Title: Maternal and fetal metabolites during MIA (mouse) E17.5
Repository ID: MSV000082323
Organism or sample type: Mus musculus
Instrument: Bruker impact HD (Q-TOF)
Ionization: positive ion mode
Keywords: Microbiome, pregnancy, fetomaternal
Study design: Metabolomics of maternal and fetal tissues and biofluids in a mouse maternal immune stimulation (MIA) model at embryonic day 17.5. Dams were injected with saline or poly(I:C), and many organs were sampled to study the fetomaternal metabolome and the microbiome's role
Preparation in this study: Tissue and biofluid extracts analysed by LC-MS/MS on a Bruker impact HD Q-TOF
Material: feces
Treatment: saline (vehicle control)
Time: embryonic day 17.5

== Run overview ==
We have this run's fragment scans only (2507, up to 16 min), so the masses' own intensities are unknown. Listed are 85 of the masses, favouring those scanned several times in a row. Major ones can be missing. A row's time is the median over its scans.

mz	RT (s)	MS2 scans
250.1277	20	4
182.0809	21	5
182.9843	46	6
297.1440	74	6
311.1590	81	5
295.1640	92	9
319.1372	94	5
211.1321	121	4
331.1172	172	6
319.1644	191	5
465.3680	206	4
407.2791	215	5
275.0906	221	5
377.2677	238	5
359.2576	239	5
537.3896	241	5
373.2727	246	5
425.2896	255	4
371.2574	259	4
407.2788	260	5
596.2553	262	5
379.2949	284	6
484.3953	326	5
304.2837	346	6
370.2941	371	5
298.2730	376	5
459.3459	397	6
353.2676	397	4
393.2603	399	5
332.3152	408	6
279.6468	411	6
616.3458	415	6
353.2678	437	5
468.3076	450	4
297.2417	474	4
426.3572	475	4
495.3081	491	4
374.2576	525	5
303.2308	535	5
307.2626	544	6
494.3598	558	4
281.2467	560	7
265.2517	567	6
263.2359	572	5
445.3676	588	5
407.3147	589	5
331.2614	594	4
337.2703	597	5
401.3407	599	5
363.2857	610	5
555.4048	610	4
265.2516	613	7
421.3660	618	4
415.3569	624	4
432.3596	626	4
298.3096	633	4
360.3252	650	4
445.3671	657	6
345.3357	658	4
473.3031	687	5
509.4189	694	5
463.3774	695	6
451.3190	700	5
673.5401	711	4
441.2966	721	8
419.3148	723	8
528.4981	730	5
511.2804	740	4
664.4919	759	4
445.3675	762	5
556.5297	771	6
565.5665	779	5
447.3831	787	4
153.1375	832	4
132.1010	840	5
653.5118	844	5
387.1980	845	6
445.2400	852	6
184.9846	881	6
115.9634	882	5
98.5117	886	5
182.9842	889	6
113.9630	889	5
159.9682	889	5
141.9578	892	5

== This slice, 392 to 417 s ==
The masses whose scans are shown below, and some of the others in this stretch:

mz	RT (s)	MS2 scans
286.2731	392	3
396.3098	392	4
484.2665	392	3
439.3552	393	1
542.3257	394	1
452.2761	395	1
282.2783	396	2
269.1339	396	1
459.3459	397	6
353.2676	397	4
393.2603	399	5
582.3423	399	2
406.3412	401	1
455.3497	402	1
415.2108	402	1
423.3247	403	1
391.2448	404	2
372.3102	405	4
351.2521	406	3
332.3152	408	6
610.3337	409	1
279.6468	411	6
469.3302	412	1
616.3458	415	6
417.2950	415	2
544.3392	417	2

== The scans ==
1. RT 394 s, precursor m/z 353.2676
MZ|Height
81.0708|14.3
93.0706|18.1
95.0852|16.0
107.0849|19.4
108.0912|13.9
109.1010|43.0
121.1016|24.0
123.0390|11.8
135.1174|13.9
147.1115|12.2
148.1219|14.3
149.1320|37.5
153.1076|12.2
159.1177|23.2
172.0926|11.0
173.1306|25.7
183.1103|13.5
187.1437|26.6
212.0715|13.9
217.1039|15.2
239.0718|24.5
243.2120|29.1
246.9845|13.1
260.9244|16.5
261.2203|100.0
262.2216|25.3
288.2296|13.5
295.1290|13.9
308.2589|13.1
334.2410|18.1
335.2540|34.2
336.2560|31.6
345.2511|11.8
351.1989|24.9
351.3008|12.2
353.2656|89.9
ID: Ion formula C21H37O4+; adduct and structure open.

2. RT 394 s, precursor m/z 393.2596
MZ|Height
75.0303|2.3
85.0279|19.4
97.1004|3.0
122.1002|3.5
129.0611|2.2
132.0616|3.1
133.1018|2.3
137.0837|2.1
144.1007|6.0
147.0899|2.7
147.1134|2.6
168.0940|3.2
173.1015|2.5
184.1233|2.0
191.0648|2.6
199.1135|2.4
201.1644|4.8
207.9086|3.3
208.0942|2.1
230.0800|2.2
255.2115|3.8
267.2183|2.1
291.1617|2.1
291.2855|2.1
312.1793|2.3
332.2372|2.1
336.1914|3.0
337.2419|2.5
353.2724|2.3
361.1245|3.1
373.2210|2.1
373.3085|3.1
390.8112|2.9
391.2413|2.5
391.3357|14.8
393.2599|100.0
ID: Fragments with one fitting formula: 97.1004 C7H13+, 85.0279 C4H5O2+.

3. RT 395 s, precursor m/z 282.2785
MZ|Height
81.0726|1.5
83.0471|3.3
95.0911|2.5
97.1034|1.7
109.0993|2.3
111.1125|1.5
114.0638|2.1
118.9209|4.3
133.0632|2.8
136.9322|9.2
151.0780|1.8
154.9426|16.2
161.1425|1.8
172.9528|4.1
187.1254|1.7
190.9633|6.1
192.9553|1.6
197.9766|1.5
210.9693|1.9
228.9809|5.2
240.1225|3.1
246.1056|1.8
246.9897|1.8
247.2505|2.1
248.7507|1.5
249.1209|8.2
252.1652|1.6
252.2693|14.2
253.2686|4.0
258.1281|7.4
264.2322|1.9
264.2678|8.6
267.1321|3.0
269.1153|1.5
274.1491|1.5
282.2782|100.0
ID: Ion formula probably C18H36NO+.

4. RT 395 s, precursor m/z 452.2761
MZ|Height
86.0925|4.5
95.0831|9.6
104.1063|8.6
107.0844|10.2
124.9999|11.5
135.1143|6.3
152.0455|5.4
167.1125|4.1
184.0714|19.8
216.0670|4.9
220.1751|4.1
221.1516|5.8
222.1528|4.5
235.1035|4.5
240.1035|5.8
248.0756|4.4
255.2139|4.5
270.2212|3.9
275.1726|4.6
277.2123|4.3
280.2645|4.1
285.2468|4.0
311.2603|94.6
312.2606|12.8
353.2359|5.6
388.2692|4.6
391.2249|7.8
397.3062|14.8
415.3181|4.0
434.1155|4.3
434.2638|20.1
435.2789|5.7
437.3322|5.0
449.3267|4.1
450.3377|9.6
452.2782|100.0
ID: Ion formula C21H43NO7P+; adduct and structure open.

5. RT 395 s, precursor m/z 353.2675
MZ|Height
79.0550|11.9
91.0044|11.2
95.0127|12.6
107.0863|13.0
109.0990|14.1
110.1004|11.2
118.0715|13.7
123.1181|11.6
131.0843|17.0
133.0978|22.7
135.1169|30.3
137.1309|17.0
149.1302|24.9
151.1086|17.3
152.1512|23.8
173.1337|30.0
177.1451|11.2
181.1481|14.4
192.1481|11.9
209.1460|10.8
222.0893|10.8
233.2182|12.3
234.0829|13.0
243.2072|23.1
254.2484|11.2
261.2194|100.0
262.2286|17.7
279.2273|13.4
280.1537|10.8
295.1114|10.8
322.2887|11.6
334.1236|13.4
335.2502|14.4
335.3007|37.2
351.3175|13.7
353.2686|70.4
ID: Ion formula C21H37O4+; adduct and structure open. Some main peaks are unassigned, so the spectrum may be mixed.

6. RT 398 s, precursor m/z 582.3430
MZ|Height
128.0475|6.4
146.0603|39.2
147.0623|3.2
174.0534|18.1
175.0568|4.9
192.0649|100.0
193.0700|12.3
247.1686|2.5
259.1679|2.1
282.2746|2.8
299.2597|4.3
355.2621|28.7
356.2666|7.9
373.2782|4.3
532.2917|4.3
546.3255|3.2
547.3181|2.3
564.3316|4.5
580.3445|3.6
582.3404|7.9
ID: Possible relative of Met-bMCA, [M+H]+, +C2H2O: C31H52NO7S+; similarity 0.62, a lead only.

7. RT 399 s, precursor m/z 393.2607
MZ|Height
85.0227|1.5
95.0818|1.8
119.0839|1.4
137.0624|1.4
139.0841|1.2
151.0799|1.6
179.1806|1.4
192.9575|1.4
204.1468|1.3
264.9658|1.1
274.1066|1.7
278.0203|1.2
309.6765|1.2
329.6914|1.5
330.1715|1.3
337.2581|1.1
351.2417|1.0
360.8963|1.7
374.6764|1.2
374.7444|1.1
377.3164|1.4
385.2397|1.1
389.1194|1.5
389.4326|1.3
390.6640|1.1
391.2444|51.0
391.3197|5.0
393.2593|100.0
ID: Ion formula probably C21H38NaO5+.

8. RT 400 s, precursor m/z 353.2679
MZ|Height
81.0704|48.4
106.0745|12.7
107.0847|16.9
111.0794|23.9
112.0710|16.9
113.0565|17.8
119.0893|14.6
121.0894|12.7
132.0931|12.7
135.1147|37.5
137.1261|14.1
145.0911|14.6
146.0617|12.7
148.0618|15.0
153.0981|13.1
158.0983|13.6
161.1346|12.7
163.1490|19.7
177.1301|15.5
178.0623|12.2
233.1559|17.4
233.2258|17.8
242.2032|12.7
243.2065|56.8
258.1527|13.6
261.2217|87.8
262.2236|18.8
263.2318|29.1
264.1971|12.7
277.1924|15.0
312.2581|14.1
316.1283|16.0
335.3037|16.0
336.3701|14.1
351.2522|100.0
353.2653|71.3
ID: Ion formula probably C21H37O4+. Some main peaks are unassigned, so the spectrum may be mixed.

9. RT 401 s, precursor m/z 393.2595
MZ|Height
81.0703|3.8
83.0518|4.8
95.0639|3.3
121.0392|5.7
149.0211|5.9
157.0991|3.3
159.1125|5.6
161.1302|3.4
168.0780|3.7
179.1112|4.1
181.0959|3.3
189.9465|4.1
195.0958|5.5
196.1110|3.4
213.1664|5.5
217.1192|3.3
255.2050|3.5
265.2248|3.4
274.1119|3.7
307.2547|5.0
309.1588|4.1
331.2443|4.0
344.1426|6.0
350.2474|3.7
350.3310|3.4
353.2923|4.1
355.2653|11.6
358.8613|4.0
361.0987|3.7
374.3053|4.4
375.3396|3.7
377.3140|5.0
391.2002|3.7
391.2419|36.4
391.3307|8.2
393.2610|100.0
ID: Fragments with one fitting formula: 159.1125 C7H15N2O2+, 81.0703 C6H9+.

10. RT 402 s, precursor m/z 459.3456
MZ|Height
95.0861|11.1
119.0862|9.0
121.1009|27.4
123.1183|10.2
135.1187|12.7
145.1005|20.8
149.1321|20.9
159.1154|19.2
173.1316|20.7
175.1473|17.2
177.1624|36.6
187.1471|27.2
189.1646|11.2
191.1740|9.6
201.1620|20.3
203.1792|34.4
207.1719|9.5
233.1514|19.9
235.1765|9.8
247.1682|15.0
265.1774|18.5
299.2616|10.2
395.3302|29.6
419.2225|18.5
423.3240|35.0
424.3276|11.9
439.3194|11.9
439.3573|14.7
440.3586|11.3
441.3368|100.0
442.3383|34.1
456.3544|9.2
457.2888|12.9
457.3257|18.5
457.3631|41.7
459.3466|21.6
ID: Ion C29H47O4+, likely [M+H]+ of C29H46O4; structure open.
Fragment ions:
459.3466 = C29H47O4+ (precursor)
441.3368 = C29H45O3+
423.3240 = C29H43O2+
395.3302 = C28H43O+
247.1682 = C16H23O2+
203.1792 = C15H23+
187.1471 = C14H19+
177.1624 = C13H21+
175.1473 = C13H19+
173.1316 = C13H17+
159.1154 = C12H15+
149.1321 = C11H17+
145.1005 = C11H13+
121.1009 = C9H13+
95.0861 = C7H11+

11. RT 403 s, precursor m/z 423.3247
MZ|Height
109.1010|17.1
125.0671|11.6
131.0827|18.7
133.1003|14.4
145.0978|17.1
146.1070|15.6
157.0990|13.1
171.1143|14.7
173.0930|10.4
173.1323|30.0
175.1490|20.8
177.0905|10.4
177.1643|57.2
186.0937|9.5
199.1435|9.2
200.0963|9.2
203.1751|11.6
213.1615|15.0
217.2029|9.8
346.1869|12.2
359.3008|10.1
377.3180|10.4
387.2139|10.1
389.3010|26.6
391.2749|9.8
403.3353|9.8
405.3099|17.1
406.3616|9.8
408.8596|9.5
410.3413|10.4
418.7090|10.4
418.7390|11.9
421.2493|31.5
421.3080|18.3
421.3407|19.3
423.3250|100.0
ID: Ion formula probably C29H43O2+.

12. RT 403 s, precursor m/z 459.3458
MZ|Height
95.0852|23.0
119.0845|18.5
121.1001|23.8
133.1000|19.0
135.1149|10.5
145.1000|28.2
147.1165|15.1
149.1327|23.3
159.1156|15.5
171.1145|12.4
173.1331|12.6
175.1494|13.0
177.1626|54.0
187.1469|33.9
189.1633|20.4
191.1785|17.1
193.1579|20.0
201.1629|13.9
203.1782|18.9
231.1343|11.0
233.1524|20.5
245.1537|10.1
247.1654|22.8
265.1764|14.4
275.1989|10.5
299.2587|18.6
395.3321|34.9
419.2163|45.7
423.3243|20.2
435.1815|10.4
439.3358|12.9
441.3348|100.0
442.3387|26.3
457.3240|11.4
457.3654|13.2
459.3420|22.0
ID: Ion C29H47O4+, likely [M+H]+ of C29H46O4; structure open. Class: Prenol lipids.
Fragment ions:
459.3420 = C29H47O4+ (precursor)
441.3348 = C29H45O3+
423.3243 = C29H43O2+
275.1989 = C18H27O2+
245.1537 = C16H21O2+
233.1524 = C15H21O2+
203.1782 = C15H23+
201.1629 = C15H21+
193.1579 = C13H21O+
191.1785 = C14H23+
189.1633 = C14H21+
187.1469 = C14H19+
177.1626 = C13H21+
159.1156 = C12H15+
149.1327 = C11H17+
147.1165 = C11H15+
145.1000 = C11H13+
133.1000 = C10H13+
121.1001 = C9H13+
119.0845 = C9H11+
95.0852 = C7H11+

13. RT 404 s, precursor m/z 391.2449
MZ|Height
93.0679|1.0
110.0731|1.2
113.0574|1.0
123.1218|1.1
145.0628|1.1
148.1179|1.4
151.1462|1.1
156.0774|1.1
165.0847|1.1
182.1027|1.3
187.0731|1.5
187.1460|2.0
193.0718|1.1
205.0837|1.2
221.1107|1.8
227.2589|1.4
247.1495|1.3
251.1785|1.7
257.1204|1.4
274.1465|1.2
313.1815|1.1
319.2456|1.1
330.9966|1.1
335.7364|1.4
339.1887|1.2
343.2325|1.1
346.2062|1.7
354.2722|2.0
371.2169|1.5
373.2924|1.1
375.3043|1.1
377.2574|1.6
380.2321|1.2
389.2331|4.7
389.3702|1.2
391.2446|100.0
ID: Ion formula probably C21H36NaO5+.

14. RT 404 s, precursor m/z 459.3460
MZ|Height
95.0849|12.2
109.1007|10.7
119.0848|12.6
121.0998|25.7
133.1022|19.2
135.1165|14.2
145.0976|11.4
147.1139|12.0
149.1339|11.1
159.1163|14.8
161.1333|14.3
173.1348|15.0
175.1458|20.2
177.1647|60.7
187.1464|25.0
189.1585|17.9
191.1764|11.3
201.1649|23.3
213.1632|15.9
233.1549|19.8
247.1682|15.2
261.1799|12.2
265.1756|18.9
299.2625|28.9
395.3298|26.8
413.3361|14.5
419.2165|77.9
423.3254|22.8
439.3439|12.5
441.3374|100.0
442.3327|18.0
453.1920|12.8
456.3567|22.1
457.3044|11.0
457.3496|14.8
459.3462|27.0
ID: Ion formula C29H47O4+; adduct and structure open. This ion alone may not settle the call.

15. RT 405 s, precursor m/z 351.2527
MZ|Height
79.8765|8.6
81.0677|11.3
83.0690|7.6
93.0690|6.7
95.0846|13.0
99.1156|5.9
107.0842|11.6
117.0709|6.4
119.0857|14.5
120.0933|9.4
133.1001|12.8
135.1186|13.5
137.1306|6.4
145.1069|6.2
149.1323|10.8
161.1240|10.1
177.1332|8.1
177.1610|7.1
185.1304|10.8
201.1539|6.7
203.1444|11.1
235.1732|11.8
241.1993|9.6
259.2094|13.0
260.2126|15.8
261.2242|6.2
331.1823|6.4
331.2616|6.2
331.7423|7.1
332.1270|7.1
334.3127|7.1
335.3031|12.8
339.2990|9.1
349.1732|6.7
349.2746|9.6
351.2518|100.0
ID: Ion formula C21H35O4+; adduct and structure open.

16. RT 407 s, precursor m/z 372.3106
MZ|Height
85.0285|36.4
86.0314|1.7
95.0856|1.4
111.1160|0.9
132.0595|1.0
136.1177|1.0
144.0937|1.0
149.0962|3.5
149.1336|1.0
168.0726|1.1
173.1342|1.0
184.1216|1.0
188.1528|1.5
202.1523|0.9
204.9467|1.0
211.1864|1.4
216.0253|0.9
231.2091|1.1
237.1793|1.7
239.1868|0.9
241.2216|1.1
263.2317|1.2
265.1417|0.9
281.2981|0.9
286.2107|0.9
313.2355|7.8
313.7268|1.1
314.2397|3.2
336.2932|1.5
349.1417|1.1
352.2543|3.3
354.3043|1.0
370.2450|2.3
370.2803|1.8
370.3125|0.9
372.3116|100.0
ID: Ion formula C21H42NO4+; adduct and structure open. Class: Fatty Acyls.
Fragment ions:
372.3116 = C21H42NO4+ (precursor)
313.2355 = C18H33O4+
149.0962 = C10H13O+
85.0285 = C4H5O2+

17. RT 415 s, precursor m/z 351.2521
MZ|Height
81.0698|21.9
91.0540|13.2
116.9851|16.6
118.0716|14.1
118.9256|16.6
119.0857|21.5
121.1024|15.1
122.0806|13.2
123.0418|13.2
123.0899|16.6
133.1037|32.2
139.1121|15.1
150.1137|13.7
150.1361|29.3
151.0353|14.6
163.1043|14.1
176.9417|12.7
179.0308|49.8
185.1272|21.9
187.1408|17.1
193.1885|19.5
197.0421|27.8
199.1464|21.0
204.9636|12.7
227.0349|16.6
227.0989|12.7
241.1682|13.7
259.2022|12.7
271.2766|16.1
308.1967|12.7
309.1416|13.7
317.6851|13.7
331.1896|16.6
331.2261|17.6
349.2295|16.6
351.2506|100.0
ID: Ion formula probably C21H35O4+. Some main peaks are unassigned, so the spectrum may be mixed.

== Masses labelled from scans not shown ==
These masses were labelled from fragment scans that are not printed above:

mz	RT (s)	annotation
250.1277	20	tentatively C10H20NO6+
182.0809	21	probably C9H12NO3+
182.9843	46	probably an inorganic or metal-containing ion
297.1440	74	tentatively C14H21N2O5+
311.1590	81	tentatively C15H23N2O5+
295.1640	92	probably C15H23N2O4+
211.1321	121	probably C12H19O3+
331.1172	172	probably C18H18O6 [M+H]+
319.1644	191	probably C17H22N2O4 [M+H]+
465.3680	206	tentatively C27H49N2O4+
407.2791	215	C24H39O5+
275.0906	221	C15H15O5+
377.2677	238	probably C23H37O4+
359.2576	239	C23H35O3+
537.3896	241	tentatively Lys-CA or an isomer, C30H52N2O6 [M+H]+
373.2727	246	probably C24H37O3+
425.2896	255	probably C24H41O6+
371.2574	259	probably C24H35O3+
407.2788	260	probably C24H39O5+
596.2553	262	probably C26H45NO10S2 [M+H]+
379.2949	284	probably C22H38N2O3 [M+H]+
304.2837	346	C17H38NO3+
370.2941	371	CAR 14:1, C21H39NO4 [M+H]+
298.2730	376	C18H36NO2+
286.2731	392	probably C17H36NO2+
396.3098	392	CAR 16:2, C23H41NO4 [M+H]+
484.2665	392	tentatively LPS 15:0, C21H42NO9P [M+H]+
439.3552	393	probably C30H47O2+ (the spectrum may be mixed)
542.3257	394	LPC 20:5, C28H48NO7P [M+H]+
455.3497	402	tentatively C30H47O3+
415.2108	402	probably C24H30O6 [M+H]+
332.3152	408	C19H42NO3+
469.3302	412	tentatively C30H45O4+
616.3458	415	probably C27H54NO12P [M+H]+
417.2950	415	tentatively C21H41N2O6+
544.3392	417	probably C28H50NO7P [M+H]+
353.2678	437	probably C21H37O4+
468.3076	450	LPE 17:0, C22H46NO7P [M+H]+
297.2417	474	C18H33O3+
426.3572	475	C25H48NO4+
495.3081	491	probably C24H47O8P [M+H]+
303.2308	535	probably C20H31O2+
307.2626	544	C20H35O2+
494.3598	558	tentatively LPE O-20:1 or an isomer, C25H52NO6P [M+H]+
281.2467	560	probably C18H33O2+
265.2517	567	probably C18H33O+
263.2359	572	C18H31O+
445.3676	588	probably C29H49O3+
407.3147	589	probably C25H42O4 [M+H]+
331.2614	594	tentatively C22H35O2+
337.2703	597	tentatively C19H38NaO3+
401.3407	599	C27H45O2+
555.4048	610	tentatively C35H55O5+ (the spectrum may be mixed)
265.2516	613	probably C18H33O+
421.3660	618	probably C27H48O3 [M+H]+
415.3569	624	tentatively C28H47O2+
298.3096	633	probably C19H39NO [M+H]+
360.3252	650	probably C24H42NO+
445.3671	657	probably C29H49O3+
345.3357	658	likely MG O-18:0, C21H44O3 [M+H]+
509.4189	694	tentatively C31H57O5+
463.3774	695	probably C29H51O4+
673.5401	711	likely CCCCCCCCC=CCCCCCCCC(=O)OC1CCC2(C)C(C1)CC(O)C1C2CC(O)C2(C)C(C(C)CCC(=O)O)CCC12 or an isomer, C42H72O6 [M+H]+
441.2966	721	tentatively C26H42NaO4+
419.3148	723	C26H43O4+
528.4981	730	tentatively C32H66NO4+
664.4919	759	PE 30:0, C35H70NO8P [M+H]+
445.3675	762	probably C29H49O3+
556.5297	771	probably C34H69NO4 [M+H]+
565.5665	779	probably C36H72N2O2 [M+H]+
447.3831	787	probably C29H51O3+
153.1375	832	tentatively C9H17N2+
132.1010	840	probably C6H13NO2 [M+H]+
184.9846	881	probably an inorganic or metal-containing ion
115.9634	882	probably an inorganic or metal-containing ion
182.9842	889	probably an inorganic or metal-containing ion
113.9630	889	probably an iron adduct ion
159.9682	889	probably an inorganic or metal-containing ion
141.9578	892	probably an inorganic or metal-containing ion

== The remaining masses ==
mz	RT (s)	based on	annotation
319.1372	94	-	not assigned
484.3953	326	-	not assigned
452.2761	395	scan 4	probably C21H43NO7P+
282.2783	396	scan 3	tentatively C18H36NO+
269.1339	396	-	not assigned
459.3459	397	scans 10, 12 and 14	probably C29H46O4 [M+H]+
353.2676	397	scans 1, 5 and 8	probably C21H37O4+
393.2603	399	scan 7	tentatively C21H38NaO5+
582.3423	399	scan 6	not assigned
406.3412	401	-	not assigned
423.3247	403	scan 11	tentatively C29H43O2+
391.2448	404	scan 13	tentatively C21H36NaO5+
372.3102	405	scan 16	C21H42NO4+
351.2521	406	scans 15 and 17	probably C21H35O4+
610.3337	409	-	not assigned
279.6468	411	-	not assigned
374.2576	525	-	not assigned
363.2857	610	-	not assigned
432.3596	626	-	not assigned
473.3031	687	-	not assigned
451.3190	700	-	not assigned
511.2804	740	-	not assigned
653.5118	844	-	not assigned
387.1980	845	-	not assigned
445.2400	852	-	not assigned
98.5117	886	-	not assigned